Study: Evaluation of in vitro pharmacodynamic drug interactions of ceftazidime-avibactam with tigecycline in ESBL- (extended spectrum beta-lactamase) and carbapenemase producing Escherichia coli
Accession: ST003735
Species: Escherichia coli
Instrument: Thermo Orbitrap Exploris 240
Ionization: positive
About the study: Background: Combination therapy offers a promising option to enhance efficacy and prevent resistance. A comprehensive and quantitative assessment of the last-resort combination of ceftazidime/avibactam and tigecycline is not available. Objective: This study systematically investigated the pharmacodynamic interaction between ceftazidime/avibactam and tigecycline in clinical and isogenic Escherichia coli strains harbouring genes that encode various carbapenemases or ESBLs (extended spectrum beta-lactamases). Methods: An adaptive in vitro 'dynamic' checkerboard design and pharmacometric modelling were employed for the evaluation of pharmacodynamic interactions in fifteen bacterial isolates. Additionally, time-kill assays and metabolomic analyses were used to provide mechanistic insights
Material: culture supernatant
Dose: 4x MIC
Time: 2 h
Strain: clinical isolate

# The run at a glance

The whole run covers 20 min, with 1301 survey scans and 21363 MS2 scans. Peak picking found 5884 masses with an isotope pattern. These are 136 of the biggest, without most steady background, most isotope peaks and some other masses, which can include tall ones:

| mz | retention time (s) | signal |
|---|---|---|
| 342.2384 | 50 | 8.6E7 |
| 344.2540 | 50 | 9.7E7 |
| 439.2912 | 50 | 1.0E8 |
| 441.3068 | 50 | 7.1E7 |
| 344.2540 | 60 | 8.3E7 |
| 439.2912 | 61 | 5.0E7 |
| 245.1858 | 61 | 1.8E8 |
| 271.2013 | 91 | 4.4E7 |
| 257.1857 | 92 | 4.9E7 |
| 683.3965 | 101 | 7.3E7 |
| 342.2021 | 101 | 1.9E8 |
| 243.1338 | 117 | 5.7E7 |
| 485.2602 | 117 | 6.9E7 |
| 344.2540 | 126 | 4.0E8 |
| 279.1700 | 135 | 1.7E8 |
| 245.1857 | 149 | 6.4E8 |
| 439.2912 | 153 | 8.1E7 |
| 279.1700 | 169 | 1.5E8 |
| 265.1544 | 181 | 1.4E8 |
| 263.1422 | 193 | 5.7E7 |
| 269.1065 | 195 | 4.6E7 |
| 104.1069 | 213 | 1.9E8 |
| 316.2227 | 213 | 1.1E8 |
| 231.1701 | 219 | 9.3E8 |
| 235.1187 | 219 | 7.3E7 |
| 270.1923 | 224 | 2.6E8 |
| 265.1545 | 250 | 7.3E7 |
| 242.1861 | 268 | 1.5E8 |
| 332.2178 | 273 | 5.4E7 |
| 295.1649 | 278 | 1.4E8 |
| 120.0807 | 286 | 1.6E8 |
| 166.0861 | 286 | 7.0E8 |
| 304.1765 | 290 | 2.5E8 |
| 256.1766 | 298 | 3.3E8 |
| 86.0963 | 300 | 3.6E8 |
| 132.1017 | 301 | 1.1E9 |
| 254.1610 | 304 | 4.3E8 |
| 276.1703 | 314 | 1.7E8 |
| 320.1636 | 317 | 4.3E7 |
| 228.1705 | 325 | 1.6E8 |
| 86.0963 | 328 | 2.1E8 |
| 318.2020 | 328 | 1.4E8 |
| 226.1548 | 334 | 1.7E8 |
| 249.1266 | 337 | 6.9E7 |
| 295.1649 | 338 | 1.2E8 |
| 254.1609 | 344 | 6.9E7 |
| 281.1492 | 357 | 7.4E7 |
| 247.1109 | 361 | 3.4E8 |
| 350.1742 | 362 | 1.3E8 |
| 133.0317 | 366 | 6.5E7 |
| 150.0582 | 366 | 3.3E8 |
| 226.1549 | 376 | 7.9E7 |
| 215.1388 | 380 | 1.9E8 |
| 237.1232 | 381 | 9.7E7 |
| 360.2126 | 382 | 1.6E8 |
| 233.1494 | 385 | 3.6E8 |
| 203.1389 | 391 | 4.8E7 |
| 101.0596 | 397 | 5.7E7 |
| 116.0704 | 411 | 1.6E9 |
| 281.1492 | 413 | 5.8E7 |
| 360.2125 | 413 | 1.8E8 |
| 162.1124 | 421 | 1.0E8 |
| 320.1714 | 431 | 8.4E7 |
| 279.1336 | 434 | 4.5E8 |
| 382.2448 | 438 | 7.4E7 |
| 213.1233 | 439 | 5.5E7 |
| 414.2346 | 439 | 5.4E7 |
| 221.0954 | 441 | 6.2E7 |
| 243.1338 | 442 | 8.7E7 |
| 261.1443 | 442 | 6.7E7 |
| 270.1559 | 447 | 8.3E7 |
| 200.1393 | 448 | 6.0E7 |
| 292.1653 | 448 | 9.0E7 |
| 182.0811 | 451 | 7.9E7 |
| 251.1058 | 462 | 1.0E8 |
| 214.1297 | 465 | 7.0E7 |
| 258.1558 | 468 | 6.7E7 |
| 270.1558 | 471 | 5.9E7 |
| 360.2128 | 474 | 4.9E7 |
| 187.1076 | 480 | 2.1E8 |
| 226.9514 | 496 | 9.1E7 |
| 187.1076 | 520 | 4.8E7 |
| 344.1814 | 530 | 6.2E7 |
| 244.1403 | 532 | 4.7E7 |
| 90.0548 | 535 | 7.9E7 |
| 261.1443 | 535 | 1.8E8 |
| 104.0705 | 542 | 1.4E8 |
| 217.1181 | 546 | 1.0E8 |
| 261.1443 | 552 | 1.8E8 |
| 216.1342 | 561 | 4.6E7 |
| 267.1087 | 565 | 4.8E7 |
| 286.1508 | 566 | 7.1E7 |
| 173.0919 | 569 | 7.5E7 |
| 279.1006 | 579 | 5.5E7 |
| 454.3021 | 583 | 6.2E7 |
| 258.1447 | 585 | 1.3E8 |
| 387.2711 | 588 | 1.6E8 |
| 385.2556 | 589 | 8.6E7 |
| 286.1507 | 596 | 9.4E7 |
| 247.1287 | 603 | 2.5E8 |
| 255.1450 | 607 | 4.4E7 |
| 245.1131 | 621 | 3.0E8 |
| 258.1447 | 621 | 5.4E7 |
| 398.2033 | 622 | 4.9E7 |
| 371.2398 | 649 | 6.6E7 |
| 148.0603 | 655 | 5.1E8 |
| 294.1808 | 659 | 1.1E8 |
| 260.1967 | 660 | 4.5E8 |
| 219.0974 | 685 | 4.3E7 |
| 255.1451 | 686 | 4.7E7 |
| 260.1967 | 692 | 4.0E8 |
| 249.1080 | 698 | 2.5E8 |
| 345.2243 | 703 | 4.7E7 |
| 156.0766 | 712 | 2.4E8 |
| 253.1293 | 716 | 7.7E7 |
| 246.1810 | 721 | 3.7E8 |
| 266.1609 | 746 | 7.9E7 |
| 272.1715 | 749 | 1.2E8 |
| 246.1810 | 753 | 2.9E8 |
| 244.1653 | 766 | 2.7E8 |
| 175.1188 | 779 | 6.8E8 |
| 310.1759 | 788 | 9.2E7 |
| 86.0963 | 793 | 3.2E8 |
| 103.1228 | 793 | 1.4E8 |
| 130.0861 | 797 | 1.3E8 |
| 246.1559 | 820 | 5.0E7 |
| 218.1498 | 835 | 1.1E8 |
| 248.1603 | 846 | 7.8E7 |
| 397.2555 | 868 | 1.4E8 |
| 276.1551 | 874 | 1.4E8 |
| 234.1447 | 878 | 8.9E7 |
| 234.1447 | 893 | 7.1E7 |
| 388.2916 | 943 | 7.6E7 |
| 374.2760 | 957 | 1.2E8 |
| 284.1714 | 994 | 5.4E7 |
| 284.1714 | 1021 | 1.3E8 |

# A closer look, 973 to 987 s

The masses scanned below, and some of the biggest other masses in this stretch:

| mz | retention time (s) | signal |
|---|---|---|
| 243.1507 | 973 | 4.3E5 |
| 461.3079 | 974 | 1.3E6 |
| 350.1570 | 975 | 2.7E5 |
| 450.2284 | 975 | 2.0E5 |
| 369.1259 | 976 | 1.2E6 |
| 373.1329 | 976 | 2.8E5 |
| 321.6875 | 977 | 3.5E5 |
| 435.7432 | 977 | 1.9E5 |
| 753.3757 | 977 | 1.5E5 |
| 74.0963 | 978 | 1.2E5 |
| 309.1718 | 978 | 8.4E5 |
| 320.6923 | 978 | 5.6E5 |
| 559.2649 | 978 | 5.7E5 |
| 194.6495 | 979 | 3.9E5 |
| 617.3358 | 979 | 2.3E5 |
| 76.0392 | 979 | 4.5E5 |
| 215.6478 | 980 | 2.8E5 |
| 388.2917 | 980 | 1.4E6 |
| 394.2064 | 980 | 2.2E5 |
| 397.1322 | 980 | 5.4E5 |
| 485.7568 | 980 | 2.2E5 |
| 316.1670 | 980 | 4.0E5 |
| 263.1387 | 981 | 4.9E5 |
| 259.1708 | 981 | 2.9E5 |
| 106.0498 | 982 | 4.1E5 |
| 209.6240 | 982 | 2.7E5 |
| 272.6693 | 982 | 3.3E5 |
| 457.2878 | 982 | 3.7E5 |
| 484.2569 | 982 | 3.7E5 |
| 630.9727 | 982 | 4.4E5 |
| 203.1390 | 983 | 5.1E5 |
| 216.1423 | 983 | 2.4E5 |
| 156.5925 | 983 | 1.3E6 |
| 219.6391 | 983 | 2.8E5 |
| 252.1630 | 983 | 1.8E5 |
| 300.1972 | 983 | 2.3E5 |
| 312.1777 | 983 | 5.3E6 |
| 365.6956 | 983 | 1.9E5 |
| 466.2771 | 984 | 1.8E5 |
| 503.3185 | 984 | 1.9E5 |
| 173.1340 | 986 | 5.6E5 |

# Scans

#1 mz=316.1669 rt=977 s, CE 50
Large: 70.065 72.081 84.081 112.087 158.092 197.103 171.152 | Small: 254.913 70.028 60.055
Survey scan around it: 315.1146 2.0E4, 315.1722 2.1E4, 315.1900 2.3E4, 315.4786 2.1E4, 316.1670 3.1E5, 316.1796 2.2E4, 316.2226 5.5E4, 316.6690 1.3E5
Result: Small ions: 158.092 C6H12N3O2+, 112.087 C5H10N3+, 84.081 C5H10N+, 72.081 C4H10N+, 70.065 C4H8N+, 70.028 C3H4NO+.

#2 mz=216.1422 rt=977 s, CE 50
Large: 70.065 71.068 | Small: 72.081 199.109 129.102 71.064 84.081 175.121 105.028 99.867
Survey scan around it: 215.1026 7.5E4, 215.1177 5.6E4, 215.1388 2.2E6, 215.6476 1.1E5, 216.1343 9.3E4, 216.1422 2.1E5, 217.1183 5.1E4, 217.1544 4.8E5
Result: C10H19N2O3+; most likely C10H18N2O3 as [M+H]+. No structure assigned. What was isolated is the M+1 isotope of that ion. Estimated probability 0.93.

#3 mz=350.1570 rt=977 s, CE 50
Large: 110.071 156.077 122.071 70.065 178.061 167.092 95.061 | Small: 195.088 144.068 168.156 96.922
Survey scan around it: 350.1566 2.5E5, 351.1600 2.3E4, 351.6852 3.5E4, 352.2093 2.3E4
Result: Tentatively NCC(=O)NC(Cc1cnc[nH]1)C(=O)NC(Cc1cnc[nH]1)C(=O)O or a related isomer (C14H19N7O4, [M+H]+). Estimated probability 0.51. Likely class: Carboxylic acids and derivatives.
Peaks:
  70.065 C4H8N+
  95.061 C5H7N2+
  110.071 C5H8N3+
  122.071 C6H8N3+
  144.068 C9H8N2+•
  156.077 C6H10N3O2+ (C8H10N4O2 lost)
  167.092 C7H11N4O+ (C7H9N3O3 lost)
  178.061 C8H8N3O2+ (C6H12N4O2 lost)
  195.088 C8H11N4O2+ (C6H9N3O2 lost)
Possible structures for C14H19N7O4 [M+H]+ (probability):
  NCC(=O)NC(Cc1cnc[nH]1)C(=O)NC(Cc1cnc[nH]1)C(=O)O: 26%
  NC(Cc1cnc[nH]1)C(=O)NCC(=O)NC(Cc1cnc[nH]1)C(=O)O: 14%
  not listed: 60%

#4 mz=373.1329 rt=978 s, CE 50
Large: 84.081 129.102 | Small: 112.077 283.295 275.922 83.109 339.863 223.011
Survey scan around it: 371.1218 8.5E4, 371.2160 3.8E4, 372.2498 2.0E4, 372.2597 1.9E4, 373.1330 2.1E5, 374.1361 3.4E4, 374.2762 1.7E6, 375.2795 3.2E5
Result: Small ions: 129.102 C6H13N2O+, 84.081 C5H10N+. Candidate ion formulas, none certain: C26H17N2O+ 0.17; C18H21N4O3S+ 0.11.

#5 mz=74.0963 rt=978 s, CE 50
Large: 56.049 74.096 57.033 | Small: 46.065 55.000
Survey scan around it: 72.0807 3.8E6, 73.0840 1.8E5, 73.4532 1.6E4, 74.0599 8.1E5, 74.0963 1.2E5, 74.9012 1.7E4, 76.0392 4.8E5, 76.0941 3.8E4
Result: Best ion formula, uncertain: C4H12N+. The spectrum may be mixed.

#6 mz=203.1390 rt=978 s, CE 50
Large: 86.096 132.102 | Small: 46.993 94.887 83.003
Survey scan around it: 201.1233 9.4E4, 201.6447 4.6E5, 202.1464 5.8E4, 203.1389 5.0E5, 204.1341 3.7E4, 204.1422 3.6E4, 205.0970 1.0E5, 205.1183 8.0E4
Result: C9H19N2O3+; most likely C9H18N2O3 as [M+H]+. No structure assigned. Estimated probability 0.80. Likely class: Carboxylic acids and derivatives.
Peaks:
  86.096 C5H12N+ (C4H7NO3 lost)
  132.102 C6H14NO2+ (C3H5NO lost)

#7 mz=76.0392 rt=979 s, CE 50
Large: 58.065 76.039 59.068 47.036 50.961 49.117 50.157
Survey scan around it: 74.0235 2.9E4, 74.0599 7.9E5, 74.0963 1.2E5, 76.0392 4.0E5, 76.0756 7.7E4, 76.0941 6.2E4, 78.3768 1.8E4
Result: Best ion formula, uncertain: C2H6NO2+. Some main peaks are unassigned, so the spectrum may be mixed.

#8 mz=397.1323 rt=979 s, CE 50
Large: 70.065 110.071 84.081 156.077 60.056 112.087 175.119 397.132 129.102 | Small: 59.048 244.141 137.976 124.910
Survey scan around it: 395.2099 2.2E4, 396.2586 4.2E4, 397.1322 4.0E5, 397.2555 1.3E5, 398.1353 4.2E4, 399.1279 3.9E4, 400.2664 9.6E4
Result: Candidate ion formulas, none certain: C20H21N4O3S+ 0.78. If right, neutral C20H20N4O3S, [M+H]+. Assuming C20H21N4O3S+: peaks explained: 156.077 C6H10N3O2+, 137.976 C4N3OS+, 129.102 C6H13N2O+, 112.087 C5H10N3+, 110.071 C5H8N3+, 84.081 C5H10N+, 70.065 C4H8N+.

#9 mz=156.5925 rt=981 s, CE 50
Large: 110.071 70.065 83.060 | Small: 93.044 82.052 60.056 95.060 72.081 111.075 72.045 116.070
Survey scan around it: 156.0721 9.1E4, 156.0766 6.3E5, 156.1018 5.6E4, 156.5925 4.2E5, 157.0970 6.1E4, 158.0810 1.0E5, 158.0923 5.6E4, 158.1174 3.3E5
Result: Unassigned.

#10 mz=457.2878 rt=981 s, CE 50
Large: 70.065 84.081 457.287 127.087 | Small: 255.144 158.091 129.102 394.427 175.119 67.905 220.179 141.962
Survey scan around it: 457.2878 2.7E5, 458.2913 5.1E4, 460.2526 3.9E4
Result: Best ion formula, uncertain: C19H37N8O5+. Estimated probability 0.68.
Peaks:
  70.065 C4H8N+
  84.081 C5H10N+
  127.087 C6H11N2O+
  129.102 C6H13N2O+
  175.119 C6H15N4O2+
  255.144 C11H19N4O3+
  457.287 precursor

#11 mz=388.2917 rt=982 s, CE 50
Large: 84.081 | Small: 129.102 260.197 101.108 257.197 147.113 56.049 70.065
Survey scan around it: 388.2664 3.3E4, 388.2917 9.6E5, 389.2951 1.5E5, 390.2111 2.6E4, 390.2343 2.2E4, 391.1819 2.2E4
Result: C18H38N5O4+; most likely C18H37N5O4 as [M+H]+. No structure assigned. Estimated probability 0.98.
Peaks:
  84.081 C5H10N+
  129.102 C6H13N2O+
Possible structures for C18H37N5O4 [M+H]+ (probability):
  lysylleucyllysine, CC(C)CC(NC(=O)C(N)CCCCN)C(=O)NC(CCCCN)C(=O)O: 13%
  leucyllysyllysine, CC(C)CC(N)C(=O)NC(CCCCN)C(=O)NC(CCCCN)C(=O)O: 4%
  lysylisoleucyllysine, CCC(C)C(NC(=O)C(N)CCCCN)C(=O)NC(CCCCN)C(=O)O: 4%
  not listed: 79%

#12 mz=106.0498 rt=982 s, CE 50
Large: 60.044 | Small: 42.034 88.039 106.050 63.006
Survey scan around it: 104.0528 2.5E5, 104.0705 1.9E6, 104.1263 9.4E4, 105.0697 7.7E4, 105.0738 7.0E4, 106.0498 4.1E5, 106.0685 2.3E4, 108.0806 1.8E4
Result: Likely SERINE, NC(CO)C(=O)O (C3H7NO3, [M+H]+). Estimated probability 0.72.
Peaks:
  42.034 C2H4N+ (CH2O2 + H2O lost)
  60.044 C2H6NO+ (CH2O2 lost)
  88.039 C3H6NO2+ (H2O lost)
  106.050 precursor
Possible structures for C3H7NO3 [M+H]+ (probability):
  SERINE, NC(CO)C(=O)O: 72%
  not listed: 28%

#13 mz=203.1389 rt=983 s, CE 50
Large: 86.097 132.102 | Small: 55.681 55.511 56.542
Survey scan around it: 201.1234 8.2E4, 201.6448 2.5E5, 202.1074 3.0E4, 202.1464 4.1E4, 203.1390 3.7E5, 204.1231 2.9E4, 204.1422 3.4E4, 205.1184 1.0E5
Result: C9H19N2O3+; most likely C9H18N2O3 as [M+H]+. No structure assigned. Estimated probability 0.98. Likely class: Carboxylic acids and derivatives.
Peaks:
  86.097 C5H12N+ (C4H7NO3 lost)
  132.102 C6H14NO2+ (C3H5NO lost)
Possible structures for C9H18N2O3 [M+H]+ (probability):
  Ala-Leu, CC(C)CC(NC(=O)C(C)N)C(=O)O: 39%
  Ala-Ile, CCC(C)C(NC(=O)C(C)N)C(=O)O: 10%
  not listed: 51%

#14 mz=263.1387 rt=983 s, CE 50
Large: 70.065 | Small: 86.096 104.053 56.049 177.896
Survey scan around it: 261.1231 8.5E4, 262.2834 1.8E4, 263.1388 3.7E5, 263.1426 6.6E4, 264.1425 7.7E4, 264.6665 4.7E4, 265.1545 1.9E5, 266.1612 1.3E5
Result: C14H19N2O3+; most likely C14H18N2O3 as [M+H]+. No structure assigned. This scan alone may not settle the call. Estimated probability 0.81.
Peaks:
  70.065 C4H8N+ (C10H11NO3 lost)
  86.096 C5H12N+ (C9H7NO3 lost)
Possible structures for C14H18N2O3 [M+H]+ (probability):
  Prolylyphenylalanine, O=C(O)C(Cc1ccccc1)NC(=O)C1CCCN1: 38%
  not listed: 62%

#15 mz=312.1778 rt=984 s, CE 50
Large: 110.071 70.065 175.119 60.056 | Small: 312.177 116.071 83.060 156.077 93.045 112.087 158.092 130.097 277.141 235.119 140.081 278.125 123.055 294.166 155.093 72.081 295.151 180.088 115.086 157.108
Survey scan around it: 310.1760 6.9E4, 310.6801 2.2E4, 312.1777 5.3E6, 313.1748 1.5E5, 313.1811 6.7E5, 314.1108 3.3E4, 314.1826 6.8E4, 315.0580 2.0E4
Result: Tentatively arginylhistidine, N=C(N)NCCCC(N)C(=O)NC(Cc1cnc[nH]1)C(=O)O or a related isomer (C12H21N7O3, [M+H]+). Estimated probability 0.51. Likely class: Carboxylic acids and derivatives.
Peaks:
  70.065 C4H8N+
  83.060 C4H7N2+
  93.045 C5H5N2+
  110.071 C5H8N3+
  112.087 C5H10N3+
  116.071 C5H10NO2+ (C7H12N6O lost)
  130.097 C5H12N3O+ (C7H10N4O2 lost)
  156.077 C6H10N3O2+ (C6H12N4O lost)
  158.092 C6H12N3O2+ (C6H10N4O lost)
  175.119 C6H15N4O2+ (C6H7N3O lost)
  312.177 precursor
Possible structures for C12H21N7O3 [M+H]+ (probability):
  arginylhistidine, N=C(N)NCCCC(N)C(=O)NC(Cc1cnc[nH]1)C(=O)O: 32%
  histidylarginine, NC(N)=NCCCC(NC(=O)C(N)Cc1cnc[nH]1)C(=O)O: 5%
  not listed: 63%

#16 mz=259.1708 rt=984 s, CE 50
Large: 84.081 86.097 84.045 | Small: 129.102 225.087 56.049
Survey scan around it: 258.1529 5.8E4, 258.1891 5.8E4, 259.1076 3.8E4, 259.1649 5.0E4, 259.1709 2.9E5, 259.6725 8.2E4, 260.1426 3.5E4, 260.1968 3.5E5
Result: Small ions: 56.049 C3H6N+.

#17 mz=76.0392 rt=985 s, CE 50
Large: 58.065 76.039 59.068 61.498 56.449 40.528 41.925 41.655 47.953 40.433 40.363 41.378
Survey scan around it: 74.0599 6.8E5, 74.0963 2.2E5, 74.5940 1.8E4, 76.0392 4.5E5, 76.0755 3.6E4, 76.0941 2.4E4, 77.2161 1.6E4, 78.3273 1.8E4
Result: Best ion formula, uncertain: C2H6NO2+. Some main peaks are unassigned, so the spectrum may be mixed.

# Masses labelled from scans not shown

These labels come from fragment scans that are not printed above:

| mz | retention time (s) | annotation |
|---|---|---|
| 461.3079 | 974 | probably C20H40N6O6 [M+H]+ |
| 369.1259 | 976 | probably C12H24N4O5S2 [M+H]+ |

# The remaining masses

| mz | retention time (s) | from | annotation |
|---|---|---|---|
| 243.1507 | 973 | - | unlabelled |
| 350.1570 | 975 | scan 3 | tentatively NCC(=O)NC(Cc1cnc[nH]1)C(=O)NC(Cc1cnc[nH]1)C(=O)O or an isomer, C14H19N7O4 [M+H]+ |
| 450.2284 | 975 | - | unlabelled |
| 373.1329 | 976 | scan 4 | unlabelled |
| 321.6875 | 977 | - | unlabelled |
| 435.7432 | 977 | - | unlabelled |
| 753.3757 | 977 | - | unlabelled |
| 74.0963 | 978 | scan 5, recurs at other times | tentatively C4H12N+ (the spectrum may be mixed) (perhaps background, or a peak's tail) |
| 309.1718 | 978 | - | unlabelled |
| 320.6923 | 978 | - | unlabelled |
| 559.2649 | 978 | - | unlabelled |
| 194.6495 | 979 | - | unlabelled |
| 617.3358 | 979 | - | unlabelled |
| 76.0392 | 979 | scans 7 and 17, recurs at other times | tentatively C2H6NO2+ (the spectrum may be mixed) (perhaps background, or a peak's tail) |
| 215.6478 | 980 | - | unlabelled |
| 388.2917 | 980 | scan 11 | probably C18H37N5O4 [M+H]+ |
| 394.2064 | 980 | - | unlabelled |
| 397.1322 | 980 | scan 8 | unlabelled |
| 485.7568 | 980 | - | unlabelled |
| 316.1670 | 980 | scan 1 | unlabelled |
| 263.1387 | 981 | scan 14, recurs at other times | probably C14H18N2O3 [M+H]+ (perhaps background, or a peak's tail) |
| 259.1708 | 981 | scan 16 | unlabelled |
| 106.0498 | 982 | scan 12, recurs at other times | likely SERINE, C3H7NO3 [M+H]+ (perhaps background, or a peak's tail) |
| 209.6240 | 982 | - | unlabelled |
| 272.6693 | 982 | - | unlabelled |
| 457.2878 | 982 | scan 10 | tentatively C19H37N8O5+ |
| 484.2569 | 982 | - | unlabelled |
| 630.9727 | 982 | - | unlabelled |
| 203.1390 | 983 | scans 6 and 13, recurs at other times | probably C9H18N2O3 [M+H]+ (perhaps background, or a peak's tail) |
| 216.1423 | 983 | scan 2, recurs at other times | perhaps an isotope peak of C10H19N2O3+ (perhaps background, or a peak's tail) |
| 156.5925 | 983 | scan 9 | unlabelled |
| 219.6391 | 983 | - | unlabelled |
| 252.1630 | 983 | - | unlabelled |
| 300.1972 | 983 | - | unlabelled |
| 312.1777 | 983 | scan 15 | tentatively arginylhistidine or an isomer, C12H21N7O3 [M+H]+ |
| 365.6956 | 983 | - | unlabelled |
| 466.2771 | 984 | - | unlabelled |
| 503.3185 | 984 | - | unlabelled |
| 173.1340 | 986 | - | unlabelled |